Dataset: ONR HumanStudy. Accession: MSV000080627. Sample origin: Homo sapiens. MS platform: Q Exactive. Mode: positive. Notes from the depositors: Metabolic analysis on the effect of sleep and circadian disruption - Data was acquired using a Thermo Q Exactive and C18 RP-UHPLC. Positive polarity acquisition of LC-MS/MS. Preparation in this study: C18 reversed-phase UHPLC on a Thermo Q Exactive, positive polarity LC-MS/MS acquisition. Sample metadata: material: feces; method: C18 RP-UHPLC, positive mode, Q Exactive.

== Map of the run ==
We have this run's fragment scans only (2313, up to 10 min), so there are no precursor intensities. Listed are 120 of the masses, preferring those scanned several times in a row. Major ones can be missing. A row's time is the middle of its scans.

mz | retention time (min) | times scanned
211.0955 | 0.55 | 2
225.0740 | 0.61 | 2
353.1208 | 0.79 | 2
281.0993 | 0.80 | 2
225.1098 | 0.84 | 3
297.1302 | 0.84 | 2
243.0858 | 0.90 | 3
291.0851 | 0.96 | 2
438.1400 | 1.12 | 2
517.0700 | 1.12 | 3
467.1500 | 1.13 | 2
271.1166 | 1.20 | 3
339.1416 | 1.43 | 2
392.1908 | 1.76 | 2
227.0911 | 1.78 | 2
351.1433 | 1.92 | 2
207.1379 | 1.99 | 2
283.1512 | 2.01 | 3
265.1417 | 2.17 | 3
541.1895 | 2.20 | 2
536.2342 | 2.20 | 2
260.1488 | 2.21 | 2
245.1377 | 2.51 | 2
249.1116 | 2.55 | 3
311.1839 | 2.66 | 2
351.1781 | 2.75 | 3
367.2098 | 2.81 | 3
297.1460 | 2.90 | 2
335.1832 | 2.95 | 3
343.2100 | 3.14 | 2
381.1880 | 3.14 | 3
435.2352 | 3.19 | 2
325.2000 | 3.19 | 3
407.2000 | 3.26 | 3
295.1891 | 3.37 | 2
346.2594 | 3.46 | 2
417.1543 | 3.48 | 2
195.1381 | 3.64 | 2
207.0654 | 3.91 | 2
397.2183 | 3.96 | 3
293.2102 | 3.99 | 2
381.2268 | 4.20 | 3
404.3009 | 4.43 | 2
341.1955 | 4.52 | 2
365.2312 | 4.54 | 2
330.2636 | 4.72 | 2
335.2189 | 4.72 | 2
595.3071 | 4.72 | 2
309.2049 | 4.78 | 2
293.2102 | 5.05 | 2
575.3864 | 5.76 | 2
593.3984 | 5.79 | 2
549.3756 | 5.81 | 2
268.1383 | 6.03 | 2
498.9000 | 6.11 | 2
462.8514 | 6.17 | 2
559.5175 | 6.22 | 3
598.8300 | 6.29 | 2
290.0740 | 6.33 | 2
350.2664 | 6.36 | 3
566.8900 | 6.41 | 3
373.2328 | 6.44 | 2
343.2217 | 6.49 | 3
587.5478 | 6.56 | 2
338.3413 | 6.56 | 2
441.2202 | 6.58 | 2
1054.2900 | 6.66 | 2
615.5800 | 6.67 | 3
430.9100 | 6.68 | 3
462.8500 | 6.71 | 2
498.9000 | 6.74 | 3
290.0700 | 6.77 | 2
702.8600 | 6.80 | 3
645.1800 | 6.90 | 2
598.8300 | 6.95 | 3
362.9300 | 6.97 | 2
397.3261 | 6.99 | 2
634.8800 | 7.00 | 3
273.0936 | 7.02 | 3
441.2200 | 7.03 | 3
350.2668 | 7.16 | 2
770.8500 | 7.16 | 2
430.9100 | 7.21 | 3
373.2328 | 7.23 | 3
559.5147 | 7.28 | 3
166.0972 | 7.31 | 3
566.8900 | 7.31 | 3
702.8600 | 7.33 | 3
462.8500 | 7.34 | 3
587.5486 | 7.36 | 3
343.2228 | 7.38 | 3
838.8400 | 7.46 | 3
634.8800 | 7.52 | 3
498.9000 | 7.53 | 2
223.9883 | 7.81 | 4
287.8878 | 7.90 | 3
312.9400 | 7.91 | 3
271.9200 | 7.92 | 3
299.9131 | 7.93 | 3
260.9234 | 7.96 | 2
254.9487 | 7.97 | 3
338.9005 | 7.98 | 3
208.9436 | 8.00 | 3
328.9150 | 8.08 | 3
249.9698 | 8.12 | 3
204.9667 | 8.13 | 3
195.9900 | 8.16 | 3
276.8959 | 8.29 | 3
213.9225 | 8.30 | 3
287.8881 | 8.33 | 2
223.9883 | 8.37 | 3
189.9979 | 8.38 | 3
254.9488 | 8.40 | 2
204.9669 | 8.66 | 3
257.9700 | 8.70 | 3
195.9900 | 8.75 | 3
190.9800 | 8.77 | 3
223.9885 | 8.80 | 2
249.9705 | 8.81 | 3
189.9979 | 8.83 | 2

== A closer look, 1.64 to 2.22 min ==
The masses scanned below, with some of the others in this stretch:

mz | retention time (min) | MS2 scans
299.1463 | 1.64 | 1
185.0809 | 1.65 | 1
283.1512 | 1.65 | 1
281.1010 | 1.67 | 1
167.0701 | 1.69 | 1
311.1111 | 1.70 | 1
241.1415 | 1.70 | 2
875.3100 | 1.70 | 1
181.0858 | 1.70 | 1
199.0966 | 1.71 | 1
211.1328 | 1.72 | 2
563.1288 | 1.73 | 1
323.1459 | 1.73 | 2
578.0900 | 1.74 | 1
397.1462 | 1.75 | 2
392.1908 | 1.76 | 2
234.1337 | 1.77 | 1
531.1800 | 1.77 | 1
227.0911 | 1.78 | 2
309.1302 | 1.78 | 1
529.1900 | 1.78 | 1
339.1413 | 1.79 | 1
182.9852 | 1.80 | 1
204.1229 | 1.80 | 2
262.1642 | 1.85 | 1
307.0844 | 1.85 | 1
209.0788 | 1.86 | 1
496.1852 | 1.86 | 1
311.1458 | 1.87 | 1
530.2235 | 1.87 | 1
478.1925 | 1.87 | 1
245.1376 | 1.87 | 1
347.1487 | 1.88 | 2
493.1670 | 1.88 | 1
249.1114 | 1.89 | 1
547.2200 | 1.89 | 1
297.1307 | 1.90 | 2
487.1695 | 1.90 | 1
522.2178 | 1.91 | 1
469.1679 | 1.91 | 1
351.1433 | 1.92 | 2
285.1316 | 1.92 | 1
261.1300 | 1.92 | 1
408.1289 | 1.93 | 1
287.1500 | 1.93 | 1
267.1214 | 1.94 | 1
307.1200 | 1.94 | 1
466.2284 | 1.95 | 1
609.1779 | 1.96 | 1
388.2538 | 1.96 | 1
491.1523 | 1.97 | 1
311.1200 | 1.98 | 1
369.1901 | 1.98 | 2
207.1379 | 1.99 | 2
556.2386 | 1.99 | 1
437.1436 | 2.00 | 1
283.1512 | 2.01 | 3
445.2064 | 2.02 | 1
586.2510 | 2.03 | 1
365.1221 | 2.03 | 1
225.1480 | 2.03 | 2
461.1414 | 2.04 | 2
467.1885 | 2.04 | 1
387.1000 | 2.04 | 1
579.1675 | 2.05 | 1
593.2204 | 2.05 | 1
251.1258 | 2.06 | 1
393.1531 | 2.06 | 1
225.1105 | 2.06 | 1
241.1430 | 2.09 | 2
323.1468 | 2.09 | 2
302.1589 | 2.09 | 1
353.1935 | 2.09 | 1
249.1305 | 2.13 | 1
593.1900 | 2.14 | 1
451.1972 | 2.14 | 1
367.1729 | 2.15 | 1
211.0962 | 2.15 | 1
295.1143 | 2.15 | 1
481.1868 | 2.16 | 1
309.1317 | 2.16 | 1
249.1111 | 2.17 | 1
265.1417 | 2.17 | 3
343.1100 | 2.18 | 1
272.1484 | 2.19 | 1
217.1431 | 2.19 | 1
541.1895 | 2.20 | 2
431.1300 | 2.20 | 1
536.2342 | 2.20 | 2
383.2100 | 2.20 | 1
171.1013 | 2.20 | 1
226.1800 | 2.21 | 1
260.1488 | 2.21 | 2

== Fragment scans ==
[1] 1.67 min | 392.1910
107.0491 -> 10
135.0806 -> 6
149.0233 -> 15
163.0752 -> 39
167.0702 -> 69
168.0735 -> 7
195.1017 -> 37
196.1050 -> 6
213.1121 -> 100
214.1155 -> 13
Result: [M+NH4]+ of C17H26O9; a weak lead is Dihydrosyringin, COc1cc(CCCO)cc(OC)c1OC1OC(CO)C(O)C(O)C1O or something close to it. Class: Organooxygen compounds.
Fragment ions:
m/z 213.1121 C11H17O4+ loss of C6H13NO5
m/z 195.1017 C11H15O3+ loss of C6H15NO6
m/z 167.0702 C9H11O3+
m/z 163.0752 C10H11O2+
m/z 149.0233 C8H5O3+
m/z 135.0806 C9H11O+
m/z 107.0491 C7H7O+

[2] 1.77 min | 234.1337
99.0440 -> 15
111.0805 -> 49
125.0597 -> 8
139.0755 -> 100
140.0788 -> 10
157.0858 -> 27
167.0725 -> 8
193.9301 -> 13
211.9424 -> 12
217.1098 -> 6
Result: Best ion formula, uncertain: C10H20NO5+. Another ion of the same compound would help confirm this.
Fragment ions:
m/z 157.0858 C8H13O3+ loss of C2H7NO2
m/z 139.0755 C8H11O2+
m/z 125.0597 C7H9O2+
m/z 111.0805 C7H11O+ loss of C3H9NO4
m/z 99.0440 C5H7O2+ loss of C5H13NO3

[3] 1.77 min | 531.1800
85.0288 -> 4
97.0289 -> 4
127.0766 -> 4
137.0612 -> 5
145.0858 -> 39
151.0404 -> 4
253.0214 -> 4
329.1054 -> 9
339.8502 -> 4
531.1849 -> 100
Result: Likely formula C25H32O11 ([M+Na]+, ion C25H32NaO11+). Another ion of the same compound would help confirm this.
Fragment ions:
m/z 531.1849 C25H32NaO11+ (precursor)
m/z 329.1054 C11H21O11+
m/z 145.0858 C7H13O3+
m/z 127.0766 C7H11O2+
m/z 97.0289 C5H5O2+
m/z 85.0288 C4H5O2+

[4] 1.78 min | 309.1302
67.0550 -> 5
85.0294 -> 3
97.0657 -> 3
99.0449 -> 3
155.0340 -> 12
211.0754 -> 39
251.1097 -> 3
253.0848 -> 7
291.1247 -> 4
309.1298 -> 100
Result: Ion formula C14H22NaO6+; adduct and structure open. Another ion of the same compound would help confirm this.

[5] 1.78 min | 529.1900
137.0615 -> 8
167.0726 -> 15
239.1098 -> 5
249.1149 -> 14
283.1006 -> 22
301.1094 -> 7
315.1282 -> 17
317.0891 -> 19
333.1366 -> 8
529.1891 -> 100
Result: Likely formula C22H34O13 ([M+Na]+, ion C22H34NaO13+). A better scan would help confirm this.
Fragment ions:
m/z 529.1891 C22H34NaO13+ (precursor)
m/z 333.1366 C11H25O11+ loss of C11H9NaO2
m/z 317.0891 C13H17O9+
m/z 315.1282 C11H23O10+
m/z 283.1006 C10H19O9+

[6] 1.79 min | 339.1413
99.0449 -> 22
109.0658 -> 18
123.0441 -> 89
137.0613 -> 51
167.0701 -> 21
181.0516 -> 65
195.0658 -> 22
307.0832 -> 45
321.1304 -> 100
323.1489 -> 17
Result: Neutral losses: H2O to 321.1304. By mass alone: 109.0658 C7H9O+, 99.0449 C5H7O2+. Candidate ion formulas, none certain: C15H22F3O5+ 0.11. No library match.

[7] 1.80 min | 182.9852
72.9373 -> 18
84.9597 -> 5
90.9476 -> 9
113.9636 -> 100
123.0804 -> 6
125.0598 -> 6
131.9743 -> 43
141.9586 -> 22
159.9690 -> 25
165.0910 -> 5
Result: Likely inorganic or metal-containing ion.

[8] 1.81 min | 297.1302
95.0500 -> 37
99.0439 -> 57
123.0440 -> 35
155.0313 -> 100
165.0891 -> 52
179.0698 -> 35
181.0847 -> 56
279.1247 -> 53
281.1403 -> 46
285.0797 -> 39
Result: Neutral losses: C5H8O4 to 165.0891. By mass alone: 95.0500 C6H7O+. No formula scored well. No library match.

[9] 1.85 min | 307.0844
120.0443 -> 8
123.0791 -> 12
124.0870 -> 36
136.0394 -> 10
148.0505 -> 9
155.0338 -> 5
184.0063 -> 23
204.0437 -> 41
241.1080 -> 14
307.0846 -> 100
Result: Likely Cc1cc(C)nc(NS(=O)(=O)c2ccc(NC=O)cc2)n1 (C13H14N4O3S, [M+H]+). Class: Benzene and substituted derivatives.
Ranked candidates for C13H14N4O3S [M+H]+:
Cc1cc(C)nc(NS(=O)(=O)c2ccc(NC=O)cc2)n1 (0.73)
something else (0.27)
Fragment ions:
m/z 307.0846 C13H15N4O3S+ (precursor)
m/z 241.1080 C13H13N4O+ loss of H2O2S
m/z 204.0437 C6H10N3O3S+ loss of C7H5N
m/z 184.0063 C7H6NO3S+ from *S(=O)(=O)c1ccc(NC=O)cc1
m/z 148.0505 C7H6N3O+ loss of C6H9NO2S
m/z 136.0394 C7H6NO2+ loss of C6H9N3OS
m/z 124.0870 C6H10N3+ from *Nc1nc(C)cc(C)n1
m/z 120.0443 C7H6NO+ from *c1ccc(NC=O)cc1

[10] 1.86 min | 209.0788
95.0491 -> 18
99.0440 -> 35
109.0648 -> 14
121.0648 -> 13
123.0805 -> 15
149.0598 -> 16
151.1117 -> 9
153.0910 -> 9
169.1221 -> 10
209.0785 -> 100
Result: No formula scored well. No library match.

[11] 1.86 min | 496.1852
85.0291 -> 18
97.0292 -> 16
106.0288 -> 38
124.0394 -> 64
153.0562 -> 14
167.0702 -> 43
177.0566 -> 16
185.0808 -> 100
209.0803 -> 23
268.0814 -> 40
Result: By mass alone: 97.0292 C5H5O2+, 85.0291 C4H5O2+. No formula scored well. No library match.

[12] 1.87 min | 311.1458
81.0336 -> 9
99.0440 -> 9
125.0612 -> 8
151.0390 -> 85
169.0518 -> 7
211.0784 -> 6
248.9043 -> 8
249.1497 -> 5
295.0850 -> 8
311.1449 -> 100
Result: Likely formula C14H24O6 ([M+Na]+, ion C14H24NaO6+).
Fragment ions:
m/z 311.1449 C14H24NaO6+ (precursor)
m/z 151.0390 C8H7O3+
m/z 99.0440 C5H7O2+
m/z 81.0336 C5H5O+

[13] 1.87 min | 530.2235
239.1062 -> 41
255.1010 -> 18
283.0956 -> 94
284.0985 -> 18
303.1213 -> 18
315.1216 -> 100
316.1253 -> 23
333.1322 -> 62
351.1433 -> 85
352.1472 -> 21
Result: Best ion formula, uncertain: C24H36NO12+.
Fragment ions:
m/z 351.1433 C18H23O7+ loss of C6H13NO5
m/z 333.1322 C18H21O6+ loss of C6H15NO6
m/z 303.1213 C17H19O5+
m/z 283.0956 C17H15O4+
m/z 255.1010 C16H15O3+
m/z 239.1062 C16H15O2+

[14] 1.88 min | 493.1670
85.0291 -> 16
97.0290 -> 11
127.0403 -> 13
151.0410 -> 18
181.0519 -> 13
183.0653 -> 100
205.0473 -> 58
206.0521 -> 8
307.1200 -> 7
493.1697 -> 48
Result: Likely formula C22H30O11 ([M+Na]+, ion C22H30NaO11+). A better scan would help confirm this.
Ranked candidates for C22H30O11 [M+Na]+:
COc1cc(C(O)C(CO)Oc2c(OC)cc(C(O)C(O)CO)cc2OC)cc(OC)c1O (in silico) (0.15)
something else (0.85)
Fragment ions:
m/z 493.1697 C22H30NaO11+ (precursor)
m/z 307.1200 C16H19O6+ loss of C6H11NaO5
m/z 205.0473 C9H10NaO4+
m/z 183.0653 C9H11O4+
m/z 97.0290 C5H5O2+
m/z 85.0291 C4H5O2+

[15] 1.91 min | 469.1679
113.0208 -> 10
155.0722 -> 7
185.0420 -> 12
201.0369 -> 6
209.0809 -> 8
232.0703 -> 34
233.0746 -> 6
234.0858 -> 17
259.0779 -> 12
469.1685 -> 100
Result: [M+Na]+ of C20H30O11; a weak lead is COc1cc(C=CCO)cc(OC)c1OC(CO)COC1OC(CO)C(O)C(O)C1O or something close to it.
Ranked candidates for C20H30O11 [M+Na]+:
COc1cc(C=CCO)cc(OC)c1OC(CO)COC1OC(CO)C(O)C(O)C1O (0.39)
something else (0.61)
Fragment ions:
m/z 469.1685 C20H30NaO11+ (precursor)
m/z 259.0779 C9H16NaO7+
m/z 209.0809 C11H13O4+
m/z 201.0369 C6H10NaO6+
m/z 185.0420 C6H10NaO5+
m/z 113.0208 C3H6NaO3+

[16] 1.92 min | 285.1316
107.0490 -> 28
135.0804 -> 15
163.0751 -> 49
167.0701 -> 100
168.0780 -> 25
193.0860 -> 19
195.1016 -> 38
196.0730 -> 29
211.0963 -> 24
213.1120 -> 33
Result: Likely formula C14H20O6 ([M+H]+, ion C14H21O6+).
Fragment ions:
m/z 213.1120 C11H17O4+ loss of C3H4O2
m/z 211.0963 C11H15O4+ loss of C3H6O2
m/z 195.1016 C11H15O3+ loss of C3H6O3
m/z 193.0860 C11H13O3+ loss of C3H8O3
m/z 167.0701 C9H11O3+ loss of C5H10O3
m/z 163.0751 C10H11O2+ loss of C4H10O4
m/z 135.0804 C9H11O+ loss of C5H10O5
m/z 107.0490 C7H7O+ loss of C7H14O5

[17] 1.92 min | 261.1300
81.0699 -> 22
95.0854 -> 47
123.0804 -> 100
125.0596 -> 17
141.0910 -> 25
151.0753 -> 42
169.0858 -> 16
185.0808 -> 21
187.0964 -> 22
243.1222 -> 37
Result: By mass alone: 95.0854 C7H11+, 81.0699 C6H9+. Candidate ion formulas, none certain: C10H22NaO6+ 0.14. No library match.

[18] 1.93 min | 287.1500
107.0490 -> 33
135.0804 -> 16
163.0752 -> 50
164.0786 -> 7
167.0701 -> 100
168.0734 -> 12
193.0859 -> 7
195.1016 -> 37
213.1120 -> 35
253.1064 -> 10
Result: Likely formula C14H22O6 ([M+H]+, ion C14H23O6+).
Ranked candidates for C14H22O6 [M+H]+:
COc1cc(CCCO)cc(OC)c1OC(CO)CO (0.14)
something else (0.86)
Fragment ions:
m/z 253.1064 C13H17O5+
m/z 213.1120 C11H17O4+ loss of C3H6O2
m/z 195.1016 C11H15O3+ loss of C3H8O3
m/z 193.0859 C11H13O3+
m/z 167.0701 C9H11O3+ loss of C5H12O3
m/z 135.0804 C9H11O+ loss of C5H12O5
m/z 107.0490 C7H7O+ loss of C7H16O5

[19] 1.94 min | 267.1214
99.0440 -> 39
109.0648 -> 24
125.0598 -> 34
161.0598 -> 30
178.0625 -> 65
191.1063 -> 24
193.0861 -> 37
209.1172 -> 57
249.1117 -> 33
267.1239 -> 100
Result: Elutes with scan 16, and together they fit one molecule, C14H20O6, as [M+H]+ there and [M+H-H2O]+ here. Going by this scan only: Neutral losses: H2O to 249.1117. Candidate ion formulas, none certain: C14H19O5+ 0.88. Assuming C14H19O5+: assigned ions: 249.1117 C14H17O4+, 209.1172 C12H17O3+, 193.0861 C11H13O3+, 191.1063 C12H15O2+, 161.0598 C10H9O2+, 125.0598 C7H9O2+, 109.0648 C7H9O+, 99.0440 C5H7O2+. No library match.

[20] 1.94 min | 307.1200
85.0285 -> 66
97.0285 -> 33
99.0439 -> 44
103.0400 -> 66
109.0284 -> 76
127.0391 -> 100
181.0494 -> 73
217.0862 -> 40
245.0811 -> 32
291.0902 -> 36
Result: By mass alone: 85.0285 C4H5O2+. No formula scored well. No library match.

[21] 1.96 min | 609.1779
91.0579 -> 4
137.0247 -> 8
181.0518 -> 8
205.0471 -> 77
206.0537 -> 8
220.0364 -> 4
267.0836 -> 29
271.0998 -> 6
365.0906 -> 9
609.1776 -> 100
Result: Likely formula C26H34O15 ([M+Na]+, ion C26H34NaO15+).
Ranked candidates for C26H34O15 [M+Na]+:
COc1cc(C(=O)OCC2OC(Oc3c(OC)cc(C(O)C(O)CO)cc3OC)C(O)C(O)C2O)cc(OC)c1O (in silico) (0.12)
COc1cc(C(=O)OCC2OC(OC(CO)C(O)c3cc(OC)c(O)c(OC)c3)C(O)C(O)C2O)cc(OC)c1O (0.04)
something else (0.84)
Fragment ions:
m/z 609.1776 C26H34NaO15+ (precursor)
m/z 365.0906 C10H21O14+
m/z 267.0836 C11H16NaO6+
m/z 205.0471 C9H10NaO4+

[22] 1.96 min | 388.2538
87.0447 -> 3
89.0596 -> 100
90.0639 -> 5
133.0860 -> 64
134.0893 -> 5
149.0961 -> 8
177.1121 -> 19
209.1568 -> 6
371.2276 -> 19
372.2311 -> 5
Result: Likely Octaethylene glycol, OCCOCCOCCOCCOCCOCCOCCOCCO (C16H34O9, [M+NH4]+). Class: Organooxygen compounds.
Ranked candidates for C16H34O9 [M+NH4]+:
Octaethylene glycol, OCCOCCOCCOCCOCCOCCOCCOCCO (0.87)
something else (0.13)
Fragment ions:
m/z 371.2276 C16H35O9+ loss of NH3
m/z 177.1121 C8H17O4+ from *CCOCCOCCOCCO
m/z 149.0961 C10H13O+
m/z 133.0860 C6H13O3+ from *CCOCCOCCO
m/z 89.0596 C4H9O2+ from *CCOCCO

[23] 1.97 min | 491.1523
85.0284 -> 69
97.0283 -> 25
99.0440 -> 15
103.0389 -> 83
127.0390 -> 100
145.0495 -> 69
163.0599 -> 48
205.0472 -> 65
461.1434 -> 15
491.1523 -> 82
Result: Elutes with scan 15, and the two masses fit one molecule, C20H30O11, as [M+Na]+ there and [M+2Na-H]+ here. Going by this scan only: Neutral losses: CH2O to 461.1434. By mass alone: 103.0389 C4H7O3+, 85.0284 C4H5O2+. No formula scored well. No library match.

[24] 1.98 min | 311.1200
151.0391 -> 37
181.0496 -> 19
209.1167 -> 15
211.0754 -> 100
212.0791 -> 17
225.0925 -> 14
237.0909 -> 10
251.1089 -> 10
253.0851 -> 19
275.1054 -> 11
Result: No formula scored well. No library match.

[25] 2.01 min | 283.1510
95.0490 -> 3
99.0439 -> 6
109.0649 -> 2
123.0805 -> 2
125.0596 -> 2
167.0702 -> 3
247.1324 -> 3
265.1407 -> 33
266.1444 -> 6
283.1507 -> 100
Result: Likely formula C13H24O5 ([M+Na]+, ion C13H24NaO5+).
Fragment ions:
m/z 283.1507 C13H24NaO5+ (precursor)
m/z 265.1407 C13H22NaO4+ loss of H2O
m/z 125.0596 C7H9O2+
m/z 109.0649 C7H9O+
m/z 99.0439 C5H7O2+ loss of C8H17NaO3
m/z 95.0490 C6H7O+

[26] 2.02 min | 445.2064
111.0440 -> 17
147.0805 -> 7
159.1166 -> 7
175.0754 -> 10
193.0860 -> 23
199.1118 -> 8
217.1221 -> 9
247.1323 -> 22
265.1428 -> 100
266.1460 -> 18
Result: C21H32O10, [M+H]+, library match (level 2). SMILES CC(C=CC1(O)C2(C)COC1(C)CC(OC1OC(CO)C(O)C(O)C1O)C2)=CC(=O)O Isomers are not excluded.
Fragment ions:
m/z 265.1428 C15H21O4+ loss of C6H12O6
m/z 247.1323 C15H19O3+ loss of C6H14O7
m/z 217.1221 C14H17O2+
m/z 199.1118 C14H15O+
m/z 193.0860 C11H13O3+
m/z 175.0754 C11H11O2+
m/z 159.1166 C12H15+
m/z 147.0805 C10H11O+
m/z 111.0440 C6H7O2+

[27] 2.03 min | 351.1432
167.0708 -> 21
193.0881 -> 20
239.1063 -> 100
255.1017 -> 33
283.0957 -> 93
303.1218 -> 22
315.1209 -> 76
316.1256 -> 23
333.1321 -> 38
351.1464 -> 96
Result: Neutral losses: H2O to 333.1321, 2 H2O to 315.1209. No formula scored well. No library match.

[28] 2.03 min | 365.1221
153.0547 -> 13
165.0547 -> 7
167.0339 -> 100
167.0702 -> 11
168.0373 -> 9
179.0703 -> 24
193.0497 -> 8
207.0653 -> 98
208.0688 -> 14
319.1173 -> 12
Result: Best ion formula, uncertain: C18H21O8+.
Fragment ions:
m/z 319.1173 C17H19O6+ loss of CH2O2
m/z 207.0653 C11H11O4+ loss of C7H10O4
m/z 193.0497 C10H9O4+ loss of C8H12O4
m/z 179.0703 C10H11O3+ loss of C8H10O5
m/z 167.0702 C9H11O3+ loss of C9H10O5
m/z 167.0339 C8H7O4+ loss of C10H14O4
m/z 165.0547 C9H9O3+
m/z 153.0547 C8H9O3+

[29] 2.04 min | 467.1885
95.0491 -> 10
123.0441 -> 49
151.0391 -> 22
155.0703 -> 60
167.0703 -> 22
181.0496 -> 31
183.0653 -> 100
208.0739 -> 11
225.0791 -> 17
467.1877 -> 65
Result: Elutes with scan 26, and the two masses fit one molecule, C21H32O10, as [M+H]+ there and [M+Na]+ here. Without that clue: [M+Na]+ of C21H32O10; a weak lead is dihydrophaseic acid 4-O-glucoside, CC(C=CC1(O)C2(C)COC1(C)CC(OC1OC(CO)C(O)C(O)C1O)C2)=CC(=O)O or something close to it. Another ion of the same compound would help confirm this.
Fragment ions:
m/z 467.1877 C21H32NaO10+ (precursor)
m/z 183.0653 C9H11O4+
m/z 181.0496 C9H9O4+
m/z 167.0703 C9H11O3+
m/z 155.0703 C8H11O3+
m/z 151.0391 C8H7O3+
m/z 123.0441 C7H7O2+
m/z 95.0491 C6H7O+

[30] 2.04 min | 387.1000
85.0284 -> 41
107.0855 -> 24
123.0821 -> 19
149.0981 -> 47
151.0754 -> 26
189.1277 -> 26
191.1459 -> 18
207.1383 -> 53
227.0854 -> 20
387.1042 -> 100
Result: By mass alone: 107.0855 C8H11+, 85.0284 C4H5O2+. No formula scored well. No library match.

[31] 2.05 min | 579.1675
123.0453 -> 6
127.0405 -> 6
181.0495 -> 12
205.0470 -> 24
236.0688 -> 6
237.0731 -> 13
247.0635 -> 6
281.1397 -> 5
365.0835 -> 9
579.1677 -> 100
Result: Likely formula C25H32O14 ([M+Na]+, ion C25H32NaO14+).
Ranked candidates for C25H32O14 [M+Na]+:
COc1cc(C(O)C(O)CO)ccc1OC1OC(COC(=O)c2cc(OC)c(O)c(OC)c2)C(O)C(O)C1O (in silico) (0.15)
COc1cc(C(=O)OCC2OC(Oc3c(OC)cc(C(O)CO)cc3OC)C(O)C(O)C2O)cc(OC)c1O (in silico) (0.03)
something else (0.82)
Fragment ions:
m/z 579.1677 C25H32NaO14+ (precursor)
m/z 365.0835 C15H18NaO9+
m/z 281.1397 C15H21O5+
m/z 237.0731 C10H14NaO5+
m/z 205.0470 C9H10NaO4+
m/z 181.0495 C9H9O4+
m/z 123.0453 C7H7O2+

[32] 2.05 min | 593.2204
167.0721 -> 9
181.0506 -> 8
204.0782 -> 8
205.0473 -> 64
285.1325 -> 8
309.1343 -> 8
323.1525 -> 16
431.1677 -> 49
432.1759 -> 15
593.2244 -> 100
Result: Best ion formula, uncertain: C27H38NaO13+.
Fragment ions:
m/z 593.2244 C27H38NaO13+ (precursor)
m/z 431.1677 C21H28NaO8+ loss of C6H10O5
m/z 309.1343 C16H21O6+
m/z 205.0473 C9H10NaO4+
m/z 181.0506 C9H9O4+

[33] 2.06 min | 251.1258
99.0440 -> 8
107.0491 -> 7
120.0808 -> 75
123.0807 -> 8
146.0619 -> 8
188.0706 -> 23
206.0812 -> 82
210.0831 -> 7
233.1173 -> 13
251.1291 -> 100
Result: By mass alone: 120.0808 C8H10N+. No formula scored well. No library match.

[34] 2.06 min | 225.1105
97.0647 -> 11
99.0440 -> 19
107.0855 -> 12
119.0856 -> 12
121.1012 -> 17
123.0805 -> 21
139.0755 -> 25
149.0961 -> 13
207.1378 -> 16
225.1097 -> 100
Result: By mass alone: 121.1012 C9H13+, 119.0856 C9H11+, 107.0855 C8H11+. No formula scored well. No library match.

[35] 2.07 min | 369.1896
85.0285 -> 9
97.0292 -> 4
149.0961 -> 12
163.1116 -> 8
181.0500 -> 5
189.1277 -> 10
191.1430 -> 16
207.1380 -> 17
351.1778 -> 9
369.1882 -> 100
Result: Neutral losses: H2O to 351.1778, C6H10O5 to 207.1380, C6H12O6 to 189.1277. By mass alone: 97.0292 C5H5O2+, 85.0285 C4H5O2+. Candidate ion formulas, none certain: C13H30N4O6P+ 0.23. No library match.

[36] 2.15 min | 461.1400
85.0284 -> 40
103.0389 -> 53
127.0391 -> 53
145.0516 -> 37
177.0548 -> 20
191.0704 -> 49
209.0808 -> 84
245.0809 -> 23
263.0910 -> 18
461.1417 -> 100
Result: By mass alone: 103.0389 C4H7O3+, 85.0284 C4H5O2+. Candidate ion formulas, none certain: C18H25N2O12+ 0.20. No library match.

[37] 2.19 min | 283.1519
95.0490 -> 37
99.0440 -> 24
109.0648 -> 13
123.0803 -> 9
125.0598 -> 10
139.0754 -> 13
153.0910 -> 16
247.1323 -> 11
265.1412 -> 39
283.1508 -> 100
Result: Neutral losses: H2O to 265.1412, 2 H2O to 247.1323. Candidate ion formulas, none certain: C13H24NaO5+ 0.33. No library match.

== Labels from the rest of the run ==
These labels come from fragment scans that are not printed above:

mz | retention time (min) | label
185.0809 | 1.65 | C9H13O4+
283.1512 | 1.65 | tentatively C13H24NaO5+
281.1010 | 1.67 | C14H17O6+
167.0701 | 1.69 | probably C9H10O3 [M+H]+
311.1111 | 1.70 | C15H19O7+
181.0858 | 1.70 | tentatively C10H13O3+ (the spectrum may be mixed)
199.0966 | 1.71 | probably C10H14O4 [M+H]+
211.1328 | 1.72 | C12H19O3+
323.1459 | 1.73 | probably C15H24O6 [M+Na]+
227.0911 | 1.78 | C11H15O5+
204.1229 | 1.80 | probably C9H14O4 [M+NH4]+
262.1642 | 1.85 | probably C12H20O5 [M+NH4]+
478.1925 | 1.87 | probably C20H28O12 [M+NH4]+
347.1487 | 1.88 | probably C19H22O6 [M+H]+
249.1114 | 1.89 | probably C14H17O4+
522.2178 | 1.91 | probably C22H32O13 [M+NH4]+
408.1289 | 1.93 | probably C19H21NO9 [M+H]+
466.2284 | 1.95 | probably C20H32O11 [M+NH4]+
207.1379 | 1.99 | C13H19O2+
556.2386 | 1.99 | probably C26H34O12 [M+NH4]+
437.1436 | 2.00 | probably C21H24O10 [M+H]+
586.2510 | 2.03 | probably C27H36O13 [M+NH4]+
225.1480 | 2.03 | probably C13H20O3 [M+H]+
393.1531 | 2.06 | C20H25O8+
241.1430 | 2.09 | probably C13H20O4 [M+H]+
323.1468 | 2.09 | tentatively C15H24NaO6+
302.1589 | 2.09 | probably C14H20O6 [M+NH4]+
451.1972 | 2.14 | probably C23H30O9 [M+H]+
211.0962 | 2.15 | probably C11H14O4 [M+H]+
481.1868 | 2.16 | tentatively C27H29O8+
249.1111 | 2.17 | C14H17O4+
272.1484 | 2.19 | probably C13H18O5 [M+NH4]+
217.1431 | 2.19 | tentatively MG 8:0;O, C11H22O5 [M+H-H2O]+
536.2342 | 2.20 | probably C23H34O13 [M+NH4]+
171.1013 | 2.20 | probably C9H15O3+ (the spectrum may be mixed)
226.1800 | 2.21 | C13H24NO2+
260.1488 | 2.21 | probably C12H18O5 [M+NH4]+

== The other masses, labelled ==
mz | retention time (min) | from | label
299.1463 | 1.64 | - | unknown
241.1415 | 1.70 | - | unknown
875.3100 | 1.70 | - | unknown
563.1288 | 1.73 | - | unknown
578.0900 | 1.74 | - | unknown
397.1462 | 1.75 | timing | probably [M+Na]+ of the molecule that gives 392.1908 (tentatively Dihydrosyringin or an isomer)
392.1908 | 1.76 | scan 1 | tentatively Dihydrosyringin or an isomer, C17H26O9 [M+NH4]+
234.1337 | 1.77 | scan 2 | tentatively C10H20NO5+
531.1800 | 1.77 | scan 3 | probably C25H32O11 [M+Na]+
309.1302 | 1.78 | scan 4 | probably C14H22NaO6+
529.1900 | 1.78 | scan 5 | probably C22H34O13 [M+Na]+
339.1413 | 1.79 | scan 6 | unknown
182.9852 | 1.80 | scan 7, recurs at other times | probably an inorganic or metal-containing ion (perhaps background, or a peak's tail)
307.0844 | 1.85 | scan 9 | likely Cc1cc(C)nc(NS(=O)(=O)c2ccc(NC=O)cc2)n1, C13H14N4O3S [M+H]+
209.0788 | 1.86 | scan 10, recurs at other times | unknown (perhaps background, or a peak's tail)
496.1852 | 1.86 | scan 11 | unknown
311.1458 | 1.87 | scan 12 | probably C14H24O6 [M+Na]+
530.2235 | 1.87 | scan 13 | tentatively C24H36NO12+
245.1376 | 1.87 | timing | probably [M+H]+ of the molecule that gives 262.1642 (C12H20O5)
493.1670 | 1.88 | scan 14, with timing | probably C22H30O11 [M+Na]+, though it may just be [M+2Na-H]+ of the molecule that gives 466.2284 (C20H32O11)
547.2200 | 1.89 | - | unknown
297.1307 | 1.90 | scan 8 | unknown
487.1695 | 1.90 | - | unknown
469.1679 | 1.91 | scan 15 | tentatively COc1cc(C=CCO)cc(OC)c1OC(CO)COC1OC(CO)C(O)C(O)C1O or an isomer, C20H30O11 [M+Na]+
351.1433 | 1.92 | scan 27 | unknown
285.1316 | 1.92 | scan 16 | probably C14H20O6 [M+H]+
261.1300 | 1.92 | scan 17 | unknown
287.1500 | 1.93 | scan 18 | probably C14H22O6 [M+H]+
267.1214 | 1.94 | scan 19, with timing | probably [M+H-H2O]+ of the molecule that gives 285.1316 (C14H20O6)
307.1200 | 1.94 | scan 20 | unknown
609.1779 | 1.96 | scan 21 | probably C26H34O15 [M+Na]+
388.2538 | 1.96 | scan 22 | likely Octaethylene glycol, C16H34O9 [M+NH4]+, usually a lab contaminant
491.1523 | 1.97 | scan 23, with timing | probably [M+2Na-H]+ of the molecule that gives 469.1679 (C20H30O11)
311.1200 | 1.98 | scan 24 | unknown
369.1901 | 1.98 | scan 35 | unknown
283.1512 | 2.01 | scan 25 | probably C13H24O5 [M+Na]+
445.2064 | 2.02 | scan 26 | putatively CC(C=CC1(O)C2(C)COC1(C)CC(OC1OC(CO)C(O)C(O)C1O)C2)=CC(=O)O or an isomer, C21H32O10 [M+H]+
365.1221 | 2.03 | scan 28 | tentatively C18H21O8+
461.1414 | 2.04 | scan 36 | unknown
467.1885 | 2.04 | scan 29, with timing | tentatively dihydrophaseic acid 4-O-glucoside or an isomer, C21H32O10 [M+Na]+, though it may just be [M+Na]+ of the molecule that gives 445.2064 (C21H32O10)
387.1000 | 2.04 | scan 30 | unknown
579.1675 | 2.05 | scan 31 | probably C25H32O14 [M+Na]+
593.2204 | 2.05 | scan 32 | tentatively C27H38NaO13+
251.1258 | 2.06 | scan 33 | unknown
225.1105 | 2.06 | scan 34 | unknown
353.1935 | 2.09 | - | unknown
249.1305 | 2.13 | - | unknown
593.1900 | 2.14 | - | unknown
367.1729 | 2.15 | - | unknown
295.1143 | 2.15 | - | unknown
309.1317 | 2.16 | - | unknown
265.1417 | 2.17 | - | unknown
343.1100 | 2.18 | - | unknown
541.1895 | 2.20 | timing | probably [M+Na]+ of the molecule that gives 536.2342 (C23H34O13)
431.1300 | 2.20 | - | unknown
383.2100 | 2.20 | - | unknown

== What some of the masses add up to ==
- At 1.76 min, 2 masses probably come from one molecule, tentatively Dihydrosyringin or an isomer (C17H26O9): 392.1908 [M+NH4]+ and 397.1462 [M+Na]+.
- At 1.85 min, 2 masses probably come from one molecule, C12H20O5: 262.1642 [M+NH4]+ and 245.1376 [M+H]+.
- At 1.91 min, 2 masses probably come from one molecule, tentatively COc1cc(C=CCO)cc(OC)c1OC(CO)COC1OC(CO)C(O)C(O)C1O or an isomer (C20H30O11): 469.1679 [M+Na]+ and 491.1523 [M+2Na-H]+.
- At 1.92 min, 2 masses probably come from one molecule, C14H20O6: 285.1316 [M+H]+ and 267.1214 [M+H-H2O]+.
- At 2.20 min, 2 masses probably come from one molecule, C23H34O13: 536.2342 [M+NH4]+ and 541.1895 [M+Na]+.